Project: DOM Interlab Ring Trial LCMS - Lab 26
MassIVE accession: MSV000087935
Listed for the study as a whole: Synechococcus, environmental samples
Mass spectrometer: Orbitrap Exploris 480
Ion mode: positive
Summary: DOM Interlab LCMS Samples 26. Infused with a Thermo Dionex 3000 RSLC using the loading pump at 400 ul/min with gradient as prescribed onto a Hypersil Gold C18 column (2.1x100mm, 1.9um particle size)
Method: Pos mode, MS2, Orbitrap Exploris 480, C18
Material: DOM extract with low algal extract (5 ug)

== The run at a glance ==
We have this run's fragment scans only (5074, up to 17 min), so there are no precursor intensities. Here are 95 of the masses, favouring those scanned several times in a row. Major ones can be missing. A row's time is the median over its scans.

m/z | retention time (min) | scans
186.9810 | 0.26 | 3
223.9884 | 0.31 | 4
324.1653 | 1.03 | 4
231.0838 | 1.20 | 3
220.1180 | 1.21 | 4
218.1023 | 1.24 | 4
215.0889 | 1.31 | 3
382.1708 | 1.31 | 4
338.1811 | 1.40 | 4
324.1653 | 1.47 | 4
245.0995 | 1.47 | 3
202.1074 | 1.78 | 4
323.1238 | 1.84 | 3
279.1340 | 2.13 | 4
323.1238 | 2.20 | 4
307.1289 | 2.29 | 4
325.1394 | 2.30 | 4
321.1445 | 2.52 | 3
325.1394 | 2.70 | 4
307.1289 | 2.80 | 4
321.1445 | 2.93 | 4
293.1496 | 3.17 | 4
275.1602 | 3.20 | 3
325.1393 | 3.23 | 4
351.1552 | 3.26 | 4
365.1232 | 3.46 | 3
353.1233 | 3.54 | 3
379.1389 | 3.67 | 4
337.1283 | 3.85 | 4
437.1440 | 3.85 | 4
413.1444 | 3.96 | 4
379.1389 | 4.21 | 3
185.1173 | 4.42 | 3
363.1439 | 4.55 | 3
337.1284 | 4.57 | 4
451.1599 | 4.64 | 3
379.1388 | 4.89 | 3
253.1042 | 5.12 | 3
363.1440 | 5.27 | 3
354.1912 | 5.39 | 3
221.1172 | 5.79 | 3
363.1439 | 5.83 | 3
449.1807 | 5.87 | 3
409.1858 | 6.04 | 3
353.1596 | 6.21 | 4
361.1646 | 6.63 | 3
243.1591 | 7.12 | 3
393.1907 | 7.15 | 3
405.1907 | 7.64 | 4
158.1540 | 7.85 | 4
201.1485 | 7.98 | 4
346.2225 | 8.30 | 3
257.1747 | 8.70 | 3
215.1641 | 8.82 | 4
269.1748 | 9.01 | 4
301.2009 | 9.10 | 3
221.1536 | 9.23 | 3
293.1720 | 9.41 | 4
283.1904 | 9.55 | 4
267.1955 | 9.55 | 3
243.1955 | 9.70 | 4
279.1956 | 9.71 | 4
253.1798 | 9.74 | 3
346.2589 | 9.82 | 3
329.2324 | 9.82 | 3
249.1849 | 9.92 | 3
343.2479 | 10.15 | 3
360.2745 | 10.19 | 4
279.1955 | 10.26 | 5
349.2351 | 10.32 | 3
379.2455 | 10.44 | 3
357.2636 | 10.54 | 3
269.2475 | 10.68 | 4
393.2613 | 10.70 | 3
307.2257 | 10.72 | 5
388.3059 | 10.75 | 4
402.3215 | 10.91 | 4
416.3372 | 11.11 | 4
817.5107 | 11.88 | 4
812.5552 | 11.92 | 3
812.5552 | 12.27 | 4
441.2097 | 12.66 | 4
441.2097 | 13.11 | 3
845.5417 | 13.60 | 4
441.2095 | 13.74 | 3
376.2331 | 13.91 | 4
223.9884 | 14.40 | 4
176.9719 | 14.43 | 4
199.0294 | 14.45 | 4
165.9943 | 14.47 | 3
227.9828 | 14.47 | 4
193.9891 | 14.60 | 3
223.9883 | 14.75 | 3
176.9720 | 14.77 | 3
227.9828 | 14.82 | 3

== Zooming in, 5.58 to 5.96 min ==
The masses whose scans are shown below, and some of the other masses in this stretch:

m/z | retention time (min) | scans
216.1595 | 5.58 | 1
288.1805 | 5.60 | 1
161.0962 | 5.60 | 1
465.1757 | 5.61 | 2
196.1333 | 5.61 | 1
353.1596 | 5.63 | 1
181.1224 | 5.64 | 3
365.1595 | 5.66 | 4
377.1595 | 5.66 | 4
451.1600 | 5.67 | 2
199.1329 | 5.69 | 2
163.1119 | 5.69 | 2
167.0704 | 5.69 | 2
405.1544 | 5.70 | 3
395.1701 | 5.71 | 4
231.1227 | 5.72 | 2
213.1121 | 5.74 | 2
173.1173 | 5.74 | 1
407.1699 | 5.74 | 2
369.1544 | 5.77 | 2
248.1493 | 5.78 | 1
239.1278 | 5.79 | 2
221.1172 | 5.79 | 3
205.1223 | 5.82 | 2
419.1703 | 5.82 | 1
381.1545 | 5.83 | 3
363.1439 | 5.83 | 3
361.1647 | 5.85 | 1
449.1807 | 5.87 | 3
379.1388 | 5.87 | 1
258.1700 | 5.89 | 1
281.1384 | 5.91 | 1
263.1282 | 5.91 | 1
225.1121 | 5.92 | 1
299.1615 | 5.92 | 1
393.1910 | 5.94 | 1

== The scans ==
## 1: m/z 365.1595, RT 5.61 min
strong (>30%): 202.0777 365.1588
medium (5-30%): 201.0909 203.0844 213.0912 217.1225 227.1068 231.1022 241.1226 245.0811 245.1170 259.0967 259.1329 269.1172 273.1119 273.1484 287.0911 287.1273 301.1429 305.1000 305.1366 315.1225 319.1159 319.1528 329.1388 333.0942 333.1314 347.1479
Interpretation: The ion is C19H25O7+.
Assigned peaks: m/z 201.0909 C13H13O2+; m/z 213.0912 C14H13O2+; m/z 217.1225 C14H17O2+; m/z 227.1068 C15H15O2+; m/z 231.1022 C14H15O3+; m/z 241.1226 C16H17O2+; m/z 245.0811 C14H13O4+; m/z 245.1170 C15H17O3+; m/z 259.0967 C15H15O4+; m/z 259.1329 C16H19O3+; m/z 269.1172 C17H17O3+; m/z 273.1119 C16H17O4+; m/z 273.1484 C17H21O3+; m/z 287.0911 C16H15O5+; m/z 287.1273 C17H19O4+; m/z 301.1429 C18H21O4+; m/z 315.1225 C18H19O5+; m/z 329.1388 C19H21O5+; m/z 347.1479 C19H23O6+; m/z 365.1588 C19H25O7+ (precursor)

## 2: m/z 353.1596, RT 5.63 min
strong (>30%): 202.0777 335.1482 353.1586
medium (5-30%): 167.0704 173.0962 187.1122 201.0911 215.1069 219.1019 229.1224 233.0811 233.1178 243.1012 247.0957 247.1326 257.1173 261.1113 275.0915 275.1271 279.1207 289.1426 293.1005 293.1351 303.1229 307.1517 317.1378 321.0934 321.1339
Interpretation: C18H25O7+; most likely C18H24O7 as [M+H]+. No structure assigned.
Assigned peaks: m/z 167.0704 C9H11O3+; m/z 173.0962 C12H13O+; m/z 187.1122 C13H15O+; m/z 201.0911 C13H13O2+; m/z 215.1069 C14H15O2+; m/z 219.1019 C13H15O3+; m/z 229.1224 C15H17O2+; m/z 233.0811 C13H13O4+; m/z 233.1178 C14H17O3+; m/z 243.1012 C15H15O3+; m/z 247.0957 C14H15O4+; m/z 247.1326 C15H19O3+; m/z 257.1173 C16H17O3+; m/z 261.1113 C15H17O4+; m/z 275.0915 C15H15O5+; m/z 275.1271 C16H19O4+; m/z 289.1426 C17H21O4+; m/z 303.1229 C17H19O5+; m/z 317.1378 C18H21O5+; m/z 321.1339 C17H21O6+; m/z 335.1482 C18H23O6+; m/z 353.1586 C18H25O7+ (precursor)

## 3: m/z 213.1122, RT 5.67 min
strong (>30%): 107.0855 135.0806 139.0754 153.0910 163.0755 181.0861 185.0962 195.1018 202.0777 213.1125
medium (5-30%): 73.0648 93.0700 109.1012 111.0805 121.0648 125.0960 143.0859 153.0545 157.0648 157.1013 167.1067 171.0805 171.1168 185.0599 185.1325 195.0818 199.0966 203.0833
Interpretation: C11H17O4+; most likely C11H16O4 as [M+H]+. No structure assigned.
Assigned peaks: m/z 73.0648 C4H9O+; m/z 93.0700 C7H9+; m/z 107.0855 C8H11+; m/z 109.1012 C8H13+; m/z 111.0805 C7H11O+; m/z 121.0648 C8H9O+; m/z 125.0960 C8H13O+; m/z 135.0806 C9H11O+; m/z 139.0754 C8H11O2+; m/z 153.0545 C8H9O3+; m/z 153.0910 C9H13O2+; m/z 163.0755 C10H11O2+; m/z 167.1067 C10H15O2+; m/z 181.0861 C10H13O3+; m/z 195.1018 C11H15O3+; m/z 199.0966 C10H15O4+; m/z 213.1125 C11H17O4+ (precursor)

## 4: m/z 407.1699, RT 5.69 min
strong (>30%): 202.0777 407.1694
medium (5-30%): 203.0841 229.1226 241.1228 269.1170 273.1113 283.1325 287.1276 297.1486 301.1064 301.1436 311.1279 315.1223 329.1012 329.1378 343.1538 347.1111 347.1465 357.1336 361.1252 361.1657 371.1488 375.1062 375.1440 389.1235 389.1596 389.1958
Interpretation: C21H27O8+; most likely C21H26O8 as [M+H]+. No structure assigned.
Assigned peaks: m/z 229.1226 C15H17O2+; m/z 241.1228 C16H17O2+; m/z 269.1170 C17H17O3+; m/z 273.1113 C16H17O4+; m/z 283.1325 C18H19O3+; m/z 287.1276 C17H19O4+; m/z 297.1486 C19H21O3+; m/z 301.1064 C17H17O5+; m/z 301.1436 C18H21O4+; m/z 311.1279 C19H19O4+; m/z 315.1223 C18H19O5+; m/z 329.1012 C18H17O6+; m/z 329.1378 C19H21O5+; m/z 343.1538 C20H23O5+; m/z 357.1336 C20H21O6+; m/z 371.1488 C21H23O6+; m/z 375.1440 C20H23O7+; m/z 389.1596 C21H25O7+; m/z 407.1694 C21H27O8+ (precursor)

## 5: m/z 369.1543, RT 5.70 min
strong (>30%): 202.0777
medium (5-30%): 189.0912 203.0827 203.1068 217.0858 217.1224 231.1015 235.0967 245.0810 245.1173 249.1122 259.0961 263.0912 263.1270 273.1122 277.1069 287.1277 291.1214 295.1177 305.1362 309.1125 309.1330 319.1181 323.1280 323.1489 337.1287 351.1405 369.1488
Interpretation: C18H25O8+; most likely C18H24O8 as [M+H]+. No structure assigned.
Assigned peaks: m/z 189.0912 C12H13O2+; m/z 203.1068 C13H15O2+; m/z 217.0858 C13H13O3+; m/z 217.1224 C14H17O2+; m/z 231.1015 C14H15O3+; m/z 235.0967 C13H15O4+; m/z 245.1173 C15H17O3+; m/z 249.1122 C14H17O4+; m/z 259.0961 C15H15O4+; m/z 263.0912 C14H15O5+; m/z 263.1270 C15H19O4+; m/z 273.1122 C16H17O4+; m/z 277.1069 C15H17O5+; m/z 287.1277 C17H19O4+; m/z 295.1177 C15H19O6+; m/z 309.1330 C16H21O6+; m/z 319.1181 C17H19O6+; m/z 323.1489 C17H23O6+; m/z 337.1287 C17H21O7+

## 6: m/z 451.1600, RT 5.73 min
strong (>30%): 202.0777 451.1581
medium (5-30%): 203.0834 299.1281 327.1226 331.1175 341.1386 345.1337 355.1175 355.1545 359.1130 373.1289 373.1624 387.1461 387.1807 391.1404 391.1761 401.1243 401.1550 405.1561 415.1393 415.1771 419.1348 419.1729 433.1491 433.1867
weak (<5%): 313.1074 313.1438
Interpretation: The ion is C22H27O10+.
Assigned peaks: m/z 299.1281 C18H19O4+; m/z 313.1074 C18H17O5+; m/z 313.1438 C19H21O4+; m/z 327.1226 C19H19O5+; m/z 331.1175 C18H19O6+; m/z 341.1386 C20H21O5+; m/z 345.1337 C19H21O6+; m/z 355.1175 C20H19O6+; m/z 355.1545 C21H23O5+; m/z 359.1130 C19H19O7+; m/z 373.1289 C20H21O7+; m/z 415.1393 C22H23O8+; m/z 419.1348 C21H23O9+; m/z 433.1491 C22H25O9+; m/z 451.1581 C22H27O10+ (precursor)

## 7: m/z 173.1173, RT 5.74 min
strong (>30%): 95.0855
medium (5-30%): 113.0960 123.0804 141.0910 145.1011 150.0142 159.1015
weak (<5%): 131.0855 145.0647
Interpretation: C9H17O3+; most likely C9H16O3 as [M+H]+. No structure assigned.
Assigned peaks: m/z 95.0855 C7H11+; m/z 113.0960 C7H13O+; m/z 141.0910 C8H13O2+; m/z 159.1015 C8H15O3+

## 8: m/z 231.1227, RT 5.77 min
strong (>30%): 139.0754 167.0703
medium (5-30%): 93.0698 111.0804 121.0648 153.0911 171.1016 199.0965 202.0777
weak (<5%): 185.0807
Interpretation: C11H19O5+; most likely C11H18O5 as [M+H]+. No structure assigned.
Assigned peaks: m/z 93.0698 C7H9+; m/z 111.0804 C7H11O+; m/z 121.0648 C8H9O+; m/z 139.0754 C8H11O2+; m/z 153.0911 C9H13O2+; m/z 167.0703 C9H11O3+; m/z 171.1016 C9H15O3+; m/z 185.0807 C9H13O4+; m/z 199.0965 C10H15O4+

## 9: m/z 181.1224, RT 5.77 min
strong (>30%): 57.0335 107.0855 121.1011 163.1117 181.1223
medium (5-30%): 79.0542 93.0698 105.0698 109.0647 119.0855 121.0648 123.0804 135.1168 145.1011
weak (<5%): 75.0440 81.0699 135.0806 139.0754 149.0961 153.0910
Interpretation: The ion is C11H17O2+.
Assigned peaks: m/z 57.0335 C3H5O+; m/z 75.0440 C3H7O2+; m/z 79.0542 C6H7+; m/z 81.0699 C6H9+; m/z 93.0698 C7H9+; m/z 105.0698 C8H9+; m/z 107.0855 C8H11+; m/z 109.0647 C7H9O+; m/z 119.0855 C9H11+; m/z 121.0648 C8H9O+; m/z 121.1011 C9H13+; m/z 135.0806 C9H11O+; m/z 135.1168 C10H15+; m/z 139.0754 C8H11O2+; m/z 145.1011 C11H13+; m/z 149.0961 C10H13O+; m/z 153.0910 C9H13O2+; m/z 163.1117 C11H15O+; m/z 181.1223 C11H17O2+ (precursor)

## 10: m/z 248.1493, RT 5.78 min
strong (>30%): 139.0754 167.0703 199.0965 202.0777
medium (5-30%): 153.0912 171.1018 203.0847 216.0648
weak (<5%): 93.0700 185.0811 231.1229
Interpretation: Comes out with scan 8, and the two masses fit one molecule, C11H18O5, as [M+H]+ there and [M+NH4]+ here. The ion is then C11H22NO5+.
Assigned peaks: m/z 93.0700 C7H9+; m/z 139.0754 C8H11O2+; m/z 153.0912 C9H13O2+; m/z 167.0703 C9H11O3+; m/z 171.1018 C9H15O3+; m/z 185.0811 C9H13O4+; m/z 199.0965 C10H15O4+; m/z 231.1229 C11H19O5+

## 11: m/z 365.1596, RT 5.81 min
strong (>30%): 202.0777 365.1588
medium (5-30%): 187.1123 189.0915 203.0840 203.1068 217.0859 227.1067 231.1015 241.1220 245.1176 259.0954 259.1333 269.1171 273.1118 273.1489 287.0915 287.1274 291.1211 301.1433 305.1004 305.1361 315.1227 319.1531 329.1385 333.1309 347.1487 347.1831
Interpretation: C19H25O7+; most likely C19H24O7 as [M+H]+. No structure assigned.
Assigned peaks: m/z 187.1123 C13H15O+; m/z 189.0915 C12H13O2+; m/z 203.1068 C13H15O2+; m/z 217.0859 C13H13O3+; m/z 227.1067 C15H15O2+; m/z 231.1015 C14H15O3+; m/z 241.1220 C16H17O2+; m/z 245.1176 C15H17O3+; m/z 259.1333 C16H19O3+; m/z 269.1171 C17H17O3+; m/z 273.1118 C16H17O4+; m/z 273.1489 C17H21O3+; m/z 287.0915 C16H15O5+; m/z 287.1274 C17H19O4+; m/z 301.1433 C18H21O4+; m/z 315.1227 C18H19O5+; m/z 319.1531 C18H23O5+; m/z 329.1385 C19H21O5+; m/z 347.1487 C19H23O6+; m/z 365.1588 C19H25O7+ (precursor)

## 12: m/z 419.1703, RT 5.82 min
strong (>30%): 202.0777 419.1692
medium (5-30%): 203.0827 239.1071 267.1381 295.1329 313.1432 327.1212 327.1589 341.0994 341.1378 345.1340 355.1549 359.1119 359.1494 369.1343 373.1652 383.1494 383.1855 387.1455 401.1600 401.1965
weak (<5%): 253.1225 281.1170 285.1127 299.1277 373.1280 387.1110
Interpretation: C22H27O8+; most likely C22H26O8 as [M+H]+. No structure assigned.
Assigned peaks: m/z 239.1071 C16H15O2+; m/z 253.1225 C17H17O2+; m/z 267.1381 C18H19O2+; m/z 281.1170 C18H17O3+; m/z 285.1127 C17H17O4+; m/z 295.1329 C19H19O3+; m/z 299.1277 C18H19O4+; m/z 313.1432 C19H21O4+; m/z 327.1589 C20H23O4+; m/z 341.1378 C20H21O5+; m/z 345.1340 C19H21O6+; m/z 355.1549 C21H23O5+; m/z 359.1119 C19H19O7+; m/z 359.1494 C20H23O6+; m/z 373.1280 C20H21O7+; m/z 373.1652 C21H25O6+; m/z 383.1494 C22H23O6+; m/z 401.1600 C22H25O7+; m/z 419.1692 C22H27O8+ (precursor)

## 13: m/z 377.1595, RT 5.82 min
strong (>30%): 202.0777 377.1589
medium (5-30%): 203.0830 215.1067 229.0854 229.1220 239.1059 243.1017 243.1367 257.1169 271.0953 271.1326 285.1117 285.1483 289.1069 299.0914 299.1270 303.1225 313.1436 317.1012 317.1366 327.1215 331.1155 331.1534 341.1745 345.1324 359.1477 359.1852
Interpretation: The ion is C20H25O7+.
Assigned peaks: m/z 215.1067 C14H15O2+; m/z 229.0854 C14H13O3+; m/z 229.1220 C15H17O2+; m/z 239.1059 C16H15O2+; m/z 243.1017 C15H15O3+; m/z 257.1169 C16H17O3+; m/z 271.1326 C17H19O3+; m/z 285.1117 C17H17O4+; m/z 285.1483 C18H21O3+; m/z 289.1069 C16H17O5+; m/z 299.0914 C17H15O5+; m/z 299.1270 C18H19O4+; m/z 303.1225 C17H19O5+; m/z 313.1436 C19H21O4+; m/z 317.1012 C17H17O6+; m/z 331.1534 C19H23O5+; m/z 345.1324 C19H21O6+; m/z 377.1589 C20H25O7+ (precursor)

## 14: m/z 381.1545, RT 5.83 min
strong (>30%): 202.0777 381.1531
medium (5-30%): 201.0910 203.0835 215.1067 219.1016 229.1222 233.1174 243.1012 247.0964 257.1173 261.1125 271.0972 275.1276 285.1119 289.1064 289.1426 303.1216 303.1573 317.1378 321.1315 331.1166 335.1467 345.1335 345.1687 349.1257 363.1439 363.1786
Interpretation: C19H25O8+; most likely C19H24O8 as [M+H]+. No structure assigned.
Assigned peaks: m/z 201.0910 C13H13O2+; m/z 215.1067 C14H15O2+; m/z 219.1016 C13H15O3+; m/z 229.1222 C15H17O2+; m/z 233.1174 C14H17O3+; m/z 243.1012 C15H15O3+; m/z 247.0964 C14H15O4+; m/z 257.1173 C16H17O3+; m/z 261.1125 C15H17O4+; m/z 271.0972 C16H15O4+; m/z 275.1276 C16H19O4+; m/z 285.1119 C17H17O4+; m/z 289.1064 C16H17O5+; m/z 289.1426 C17H21O4+; m/z 317.1378 C18H21O5+; m/z 331.1166 C18H19O6+; m/z 345.1335 C19H21O6+; m/z 363.1439 C19H23O7+; m/z 381.1531 C19H25O8+ (precursor)

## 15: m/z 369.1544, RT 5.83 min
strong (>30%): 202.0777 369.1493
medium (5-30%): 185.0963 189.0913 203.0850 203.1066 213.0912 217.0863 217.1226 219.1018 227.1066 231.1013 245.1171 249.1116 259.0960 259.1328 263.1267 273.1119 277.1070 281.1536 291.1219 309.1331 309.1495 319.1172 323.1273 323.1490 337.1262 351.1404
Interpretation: C18H25O8+; most likely C18H24O8 as [M+H]+. No structure assigned.
Assigned peaks: m/z 185.0963 C13H13O+; m/z 189.0913 C12H13O2+; m/z 203.1066 C13H15O2+; m/z 217.0863 C13H13O3+; m/z 217.1226 C14H17O2+; m/z 219.1018 C13H15O3+; m/z 227.1066 C15H15O2+; m/z 231.1013 C14H15O3+; m/z 245.1171 C15H17O3+; m/z 249.1116 C14H17O4+; m/z 259.0960 C15H15O4+; m/z 259.1328 C16H19O3+; m/z 273.1119 C16H17O4+; m/z 277.1070 C15H17O5+; m/z 291.1219 C16H19O5+; m/z 309.1331 C16H21O6+; m/z 319.1172 C17H19O6+; m/z 323.1490 C17H23O6+

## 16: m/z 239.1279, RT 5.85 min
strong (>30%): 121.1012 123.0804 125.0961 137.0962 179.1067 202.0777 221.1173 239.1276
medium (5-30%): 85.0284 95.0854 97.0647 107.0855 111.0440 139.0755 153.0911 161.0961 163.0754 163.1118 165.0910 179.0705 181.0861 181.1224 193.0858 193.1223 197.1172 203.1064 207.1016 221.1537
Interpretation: The ion is C13H19O4+.
Assigned peaks: m/z 85.0284 C4H5O2+; m/z 95.0854 C7H11+; m/z 97.0647 C6H9O+; m/z 107.0855 C8H11+; m/z 111.0440 C6H7O2+; m/z 121.1012 C9H13+; m/z 125.0961 C8H13O+; m/z 137.0962 C9H13O+; m/z 139.0755 C8H11O2+; m/z 153.0911 C9H13O2+; m/z 161.0961 C11H13O+; m/z 163.0754 C10H11O2+; m/z 163.1118 C11H15O+; m/z 165.0910 C10H13O2+; m/z 179.0705 C10H11O3+; m/z 179.1067 C11H15O2+; m/z 181.0861 C10H13O3+; m/z 181.1224 C11H17O2+; m/z 193.0858 C11H13O3+; m/z 193.1223 C12H17O2+; m/z 197.1172 C11H17O3+; m/z 203.1064 C13H15O2+; m/z 207.1016 C12H15O3+; m/z 221.1173 C13H17O3+; m/z 239.1276 C13H19O4+ (precursor)

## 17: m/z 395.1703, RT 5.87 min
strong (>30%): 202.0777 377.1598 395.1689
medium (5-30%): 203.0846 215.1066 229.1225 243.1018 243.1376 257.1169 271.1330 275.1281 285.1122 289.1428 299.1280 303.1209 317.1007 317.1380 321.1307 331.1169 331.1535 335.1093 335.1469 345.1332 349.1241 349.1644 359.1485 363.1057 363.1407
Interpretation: C20H27O8+; most likely C20H26O8 as [M+H]+. No structure assigned.
Assigned peaks: m/z 215.1066 C14H15O2+; m/z 229.1225 C15H17O2+; m/z 243.1018 C15H15O3+; m/z 243.1376 C16H19O2+; m/z 257.1169 C16H17O3+; m/z 271.1330 C17H19O3+; m/z 275.1281 C16H19O4+; m/z 285.1122 C17H17O4+; m/z 289.1428 C17H21O4+; m/z 299.1280 C18H19O4+; m/z 317.1380 C18H21O5+; m/z 331.1169 C18H19O6+; m/z 331.1535 C19H23O5+; m/z 345.1332 C19H21O6+; m/z 349.1644 C19H25O6+; m/z 359.1485 C20H23O6+; m/z 377.1598 C20H25O7+; m/z 395.1689 C20H27O8+ (precursor)

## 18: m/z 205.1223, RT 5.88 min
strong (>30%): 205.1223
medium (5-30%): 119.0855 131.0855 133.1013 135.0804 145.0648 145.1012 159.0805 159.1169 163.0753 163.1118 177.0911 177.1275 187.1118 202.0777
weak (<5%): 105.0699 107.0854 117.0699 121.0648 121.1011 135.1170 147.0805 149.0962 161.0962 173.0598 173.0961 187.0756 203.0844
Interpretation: The ion is C13H17O2+.
Assigned peaks: m/z 105.0699 C8H9+; m/z 107.0854 C8H11+; m/z 117.0699 C9H9+; m/z 119.0855 C9H11+; m/z 121.0648 C8H9O+; m/z 121.1011 C9H13+; m/z 131.0855 C10H11+; m/z 133.1013 C10H13+; m/z 135.0804 C9H11O+; m/z 135.1170 C10H15+; m/z 145.0648 C10H9O+; m/z 145.1012 C11H13+; m/z 147.0805 C10H11O+; m/z 149.0962 C10H13O+; m/z 159.0805 C11H11O+; m/z 159.1169 C12H15+; m/z 161.0962 C11H13O+; m/z 163.0753 C10H11O2+; m/z 163.1118 C11H15O+; m/z 173.0961 C12H13O+; m/z 177.0911 C11H13O2+; m/z 177.1275 C12H17O+; m/z 187.1118 C13H15O+; m/z 205.1223 C13H17O2+ (precursor)

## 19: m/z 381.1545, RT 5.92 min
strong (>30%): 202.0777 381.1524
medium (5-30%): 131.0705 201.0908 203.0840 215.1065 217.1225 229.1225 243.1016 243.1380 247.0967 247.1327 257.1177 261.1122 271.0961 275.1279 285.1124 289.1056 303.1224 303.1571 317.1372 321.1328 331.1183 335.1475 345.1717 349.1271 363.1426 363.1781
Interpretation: C19H25O8+; most likely C19H24O8 as [M+H]+. No structure assigned.
Assigned peaks: m/z 131.0705 C6H11O3+; m/z 201.0908 C13H13O2+; m/z 215.1065 C14H15O2+; m/z 217.1225 C14H17O2+; m/z 229.1225 C15H17O2+; m/z 243.1016 C15H15O3+; m/z 243.1380 C16H19O2+; m/z 247.0967 C14H15O4+; m/z 247.1327 C15H19O3+; m/z 257.1177 C16H17O3+; m/z 261.1122 C15H17O4+; m/z 271.0961 C16H15O4+; m/z 275.1279 C16H19O4+; m/z 285.1124 C17H17O4+; m/z 303.1224 C17H19O5+; m/z 321.1328 C17H21O6+; m/z 331.1183 C18H19O6+; m/z 349.1271 C18H21O7+; m/z 381.1524 C19H25O8+ (precursor)

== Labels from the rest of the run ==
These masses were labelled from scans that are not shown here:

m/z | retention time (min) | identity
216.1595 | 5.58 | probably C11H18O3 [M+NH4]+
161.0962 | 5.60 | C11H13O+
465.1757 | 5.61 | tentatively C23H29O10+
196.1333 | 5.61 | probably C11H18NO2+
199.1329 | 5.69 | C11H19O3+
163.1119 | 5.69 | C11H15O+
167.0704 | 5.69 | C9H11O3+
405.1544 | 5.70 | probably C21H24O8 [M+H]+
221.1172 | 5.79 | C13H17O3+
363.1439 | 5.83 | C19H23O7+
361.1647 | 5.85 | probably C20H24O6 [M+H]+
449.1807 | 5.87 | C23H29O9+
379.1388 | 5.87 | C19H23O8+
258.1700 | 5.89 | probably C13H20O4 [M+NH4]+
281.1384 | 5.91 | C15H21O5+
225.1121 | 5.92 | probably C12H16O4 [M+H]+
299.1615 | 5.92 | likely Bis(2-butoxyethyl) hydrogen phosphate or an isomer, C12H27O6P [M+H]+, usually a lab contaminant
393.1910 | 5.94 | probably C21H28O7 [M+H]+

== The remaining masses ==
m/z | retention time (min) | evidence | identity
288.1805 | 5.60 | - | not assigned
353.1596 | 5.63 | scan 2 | probably C18H24O7 [M+H]+
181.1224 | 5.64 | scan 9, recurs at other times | C11H17O2+ (perhaps background, or a peak's tail)
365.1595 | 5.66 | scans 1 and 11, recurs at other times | probably C19H24O7 [M+H]+ (perhaps background, or a peak's tail)
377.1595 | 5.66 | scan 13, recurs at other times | C20H25O7+ (perhaps background, or a peak's tail)
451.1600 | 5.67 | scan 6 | C22H27O10+
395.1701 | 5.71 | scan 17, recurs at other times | probably C20H26O8 [M+H]+ (perhaps background, or a peak's tail)
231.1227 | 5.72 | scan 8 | probably C11H18O5 [M+H]+
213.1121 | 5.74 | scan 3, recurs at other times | probably C11H16O4 [M+H]+ (perhaps background, or a peak's tail)
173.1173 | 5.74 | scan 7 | probably C9H16O3 [M+H]+
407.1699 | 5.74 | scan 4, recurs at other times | probably C21H26O8 [M+H]+ (perhaps background, or a peak's tail)
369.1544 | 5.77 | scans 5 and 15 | probably C18H24O8 [M+H]+
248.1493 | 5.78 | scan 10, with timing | probably [M+NH4]+ of the molecule that gives 231.1227 (C11H18O5)
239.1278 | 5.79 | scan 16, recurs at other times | C13H19O4+ (perhaps background, or a peak's tail)
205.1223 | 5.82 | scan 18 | C13H17O2+
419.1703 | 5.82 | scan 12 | probably C22H26O8 [M+H]+
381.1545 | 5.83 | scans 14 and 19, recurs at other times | probably C19H24O8 [M+H]+ (perhaps background, or a peak's tail)
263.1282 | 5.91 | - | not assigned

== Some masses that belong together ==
- At 5.72 min, 2 masses probably come from one molecule, C11H18O5: 231.1227 [M+H]+ and 248.1493 [M+NH4]+.